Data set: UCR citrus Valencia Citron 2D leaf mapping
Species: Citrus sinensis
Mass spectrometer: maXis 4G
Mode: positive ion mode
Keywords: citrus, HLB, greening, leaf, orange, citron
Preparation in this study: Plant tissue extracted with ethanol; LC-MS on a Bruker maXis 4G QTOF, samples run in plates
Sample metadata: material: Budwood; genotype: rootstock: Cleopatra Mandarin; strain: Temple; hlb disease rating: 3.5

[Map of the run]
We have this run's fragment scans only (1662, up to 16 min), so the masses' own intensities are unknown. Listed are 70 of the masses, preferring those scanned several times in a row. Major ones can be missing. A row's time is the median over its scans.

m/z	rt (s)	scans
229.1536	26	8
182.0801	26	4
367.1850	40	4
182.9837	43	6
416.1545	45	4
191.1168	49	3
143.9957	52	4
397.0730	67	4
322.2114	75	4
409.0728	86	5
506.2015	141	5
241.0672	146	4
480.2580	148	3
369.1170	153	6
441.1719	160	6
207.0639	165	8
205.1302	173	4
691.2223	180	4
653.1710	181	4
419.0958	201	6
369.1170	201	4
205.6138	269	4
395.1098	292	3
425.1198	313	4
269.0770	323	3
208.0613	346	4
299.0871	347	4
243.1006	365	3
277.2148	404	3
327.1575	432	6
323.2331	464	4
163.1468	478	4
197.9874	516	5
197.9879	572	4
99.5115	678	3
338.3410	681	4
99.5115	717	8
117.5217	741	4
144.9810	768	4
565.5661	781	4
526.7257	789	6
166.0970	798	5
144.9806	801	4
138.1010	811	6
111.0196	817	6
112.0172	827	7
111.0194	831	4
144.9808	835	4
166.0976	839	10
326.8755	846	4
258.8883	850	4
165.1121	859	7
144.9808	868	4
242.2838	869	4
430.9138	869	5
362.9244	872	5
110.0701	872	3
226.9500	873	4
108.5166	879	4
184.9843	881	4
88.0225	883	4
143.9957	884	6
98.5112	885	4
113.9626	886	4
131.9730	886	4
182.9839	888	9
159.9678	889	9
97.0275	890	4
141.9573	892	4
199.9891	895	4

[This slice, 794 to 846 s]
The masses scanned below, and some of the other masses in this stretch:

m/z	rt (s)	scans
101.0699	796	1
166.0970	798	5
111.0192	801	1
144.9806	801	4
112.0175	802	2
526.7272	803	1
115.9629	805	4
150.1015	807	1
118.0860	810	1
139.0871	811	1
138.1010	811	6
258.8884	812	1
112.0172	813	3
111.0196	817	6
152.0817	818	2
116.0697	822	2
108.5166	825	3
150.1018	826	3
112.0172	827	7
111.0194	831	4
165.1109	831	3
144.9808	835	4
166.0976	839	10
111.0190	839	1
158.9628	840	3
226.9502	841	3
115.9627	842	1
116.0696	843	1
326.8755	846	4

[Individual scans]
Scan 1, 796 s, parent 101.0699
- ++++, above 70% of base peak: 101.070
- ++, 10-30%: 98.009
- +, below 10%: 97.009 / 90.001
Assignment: Tentative composition C4H9N2O+. This scan alone may not settle the call.

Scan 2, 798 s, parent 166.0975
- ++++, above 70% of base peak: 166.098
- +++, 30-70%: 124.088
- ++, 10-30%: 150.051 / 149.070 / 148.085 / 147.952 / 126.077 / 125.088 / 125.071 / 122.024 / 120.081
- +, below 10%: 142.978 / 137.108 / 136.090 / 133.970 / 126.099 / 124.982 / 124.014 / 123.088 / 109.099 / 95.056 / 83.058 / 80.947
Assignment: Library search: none. No confident formula. Losses from the precursor: NH3 to 149.070, C2H2O to 124.088. Fragments with one fitting formula: 120.081 C8H10N+. Often a marker: 120.081 (phenylalanine immonium); isomers are possible.

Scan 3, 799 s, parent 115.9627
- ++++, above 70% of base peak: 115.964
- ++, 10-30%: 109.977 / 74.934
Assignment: Likely inorganic or metal-containing ion. This scan alone may not settle the call. (p = 0.74)

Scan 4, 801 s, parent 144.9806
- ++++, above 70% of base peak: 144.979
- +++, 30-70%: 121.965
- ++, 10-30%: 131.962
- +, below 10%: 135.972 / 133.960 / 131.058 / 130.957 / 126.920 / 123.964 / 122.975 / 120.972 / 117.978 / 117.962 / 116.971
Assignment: Likely inorganic or metal-containing ion. (p = 0.80)

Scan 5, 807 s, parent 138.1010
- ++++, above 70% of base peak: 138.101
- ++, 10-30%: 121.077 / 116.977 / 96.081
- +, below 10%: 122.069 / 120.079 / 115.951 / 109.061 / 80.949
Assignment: Tentative composition C7H12N3+. This scan alone may not settle the call.

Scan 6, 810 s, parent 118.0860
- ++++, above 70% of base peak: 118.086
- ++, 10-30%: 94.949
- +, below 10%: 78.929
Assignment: Tentative composition C5H12NO2+. This scan alone may not settle the call.

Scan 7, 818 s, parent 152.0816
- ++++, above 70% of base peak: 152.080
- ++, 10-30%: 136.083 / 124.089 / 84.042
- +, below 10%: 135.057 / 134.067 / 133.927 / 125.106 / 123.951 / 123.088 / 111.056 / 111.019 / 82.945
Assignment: Tentative composition C7H10N3O+. This scan alone may not settle the call.

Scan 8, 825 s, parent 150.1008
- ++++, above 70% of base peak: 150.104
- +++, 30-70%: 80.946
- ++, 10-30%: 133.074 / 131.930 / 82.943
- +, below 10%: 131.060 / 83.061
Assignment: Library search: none. No confident formula. Losses from the precursor: NH3 to 133.074. Fragments with one fitting formula: 83.061 C4H7N2+.

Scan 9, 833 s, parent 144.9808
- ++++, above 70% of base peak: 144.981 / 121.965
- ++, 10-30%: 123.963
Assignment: Likely inorganic or metal-containing ion. This scan alone may not settle the call. (p = 0.76)

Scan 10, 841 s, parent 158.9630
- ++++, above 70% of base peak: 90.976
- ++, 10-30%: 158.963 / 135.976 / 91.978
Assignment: Likely salt cluster ion. This scan alone may not settle the call. (p = 0.88)

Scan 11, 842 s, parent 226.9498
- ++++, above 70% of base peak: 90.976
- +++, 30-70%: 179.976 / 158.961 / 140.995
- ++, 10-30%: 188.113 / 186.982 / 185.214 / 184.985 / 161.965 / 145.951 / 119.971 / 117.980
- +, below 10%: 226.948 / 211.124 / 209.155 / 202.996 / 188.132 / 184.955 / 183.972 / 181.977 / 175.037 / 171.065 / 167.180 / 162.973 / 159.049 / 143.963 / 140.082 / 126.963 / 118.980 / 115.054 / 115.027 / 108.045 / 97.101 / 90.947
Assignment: Likely salt cluster ion. This scan alone may not settle the call. (p = 0.78)

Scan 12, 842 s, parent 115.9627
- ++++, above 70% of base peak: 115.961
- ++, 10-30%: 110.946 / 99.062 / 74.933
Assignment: Likely inorganic or metal-containing ion. This scan alone may not settle the call. (p = 0.75)

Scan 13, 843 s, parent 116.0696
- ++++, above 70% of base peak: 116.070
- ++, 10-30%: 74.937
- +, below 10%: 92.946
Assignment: Tentative composition C5H10NO2+.

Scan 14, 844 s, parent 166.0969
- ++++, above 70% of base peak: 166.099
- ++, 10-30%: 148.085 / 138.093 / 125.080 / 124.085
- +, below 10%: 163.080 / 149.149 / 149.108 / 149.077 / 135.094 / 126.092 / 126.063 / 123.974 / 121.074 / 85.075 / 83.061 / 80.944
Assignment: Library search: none. No confident formula. Losses from the precursor: H2O to 148.085. Fragments with one fitting formula: 85.075 C4H9N2+, 83.061 C4H7N2+.

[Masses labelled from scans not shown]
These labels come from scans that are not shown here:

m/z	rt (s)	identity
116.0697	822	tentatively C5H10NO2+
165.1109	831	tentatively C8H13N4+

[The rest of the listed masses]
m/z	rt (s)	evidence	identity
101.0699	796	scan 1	tentatively C4H9N2O+
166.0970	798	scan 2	unknown
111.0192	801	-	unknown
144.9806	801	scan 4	probably an inorganic or metal-containing ion
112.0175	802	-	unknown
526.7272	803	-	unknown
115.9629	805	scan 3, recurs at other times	probably an inorganic or metal-containing ion (perhaps background, or a peak's tail)
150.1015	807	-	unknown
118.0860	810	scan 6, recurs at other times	tentatively C5H12NO2+ (perhaps background, or a peak's tail)
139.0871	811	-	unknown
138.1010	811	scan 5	tentatively C7H12N3+
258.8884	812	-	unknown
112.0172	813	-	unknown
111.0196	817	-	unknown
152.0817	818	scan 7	tentatively C7H10N3O+
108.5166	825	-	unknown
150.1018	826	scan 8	unknown
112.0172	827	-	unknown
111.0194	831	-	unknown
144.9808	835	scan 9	probably an inorganic or metal-containing ion
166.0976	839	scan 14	unknown
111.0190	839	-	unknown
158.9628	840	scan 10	probably a salt cluster ion
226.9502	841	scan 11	probably a salt cluster ion
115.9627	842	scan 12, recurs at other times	probably an inorganic or metal-containing ion (perhaps background, or a peak's tail)
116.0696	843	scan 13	tentatively C5H10NO2+
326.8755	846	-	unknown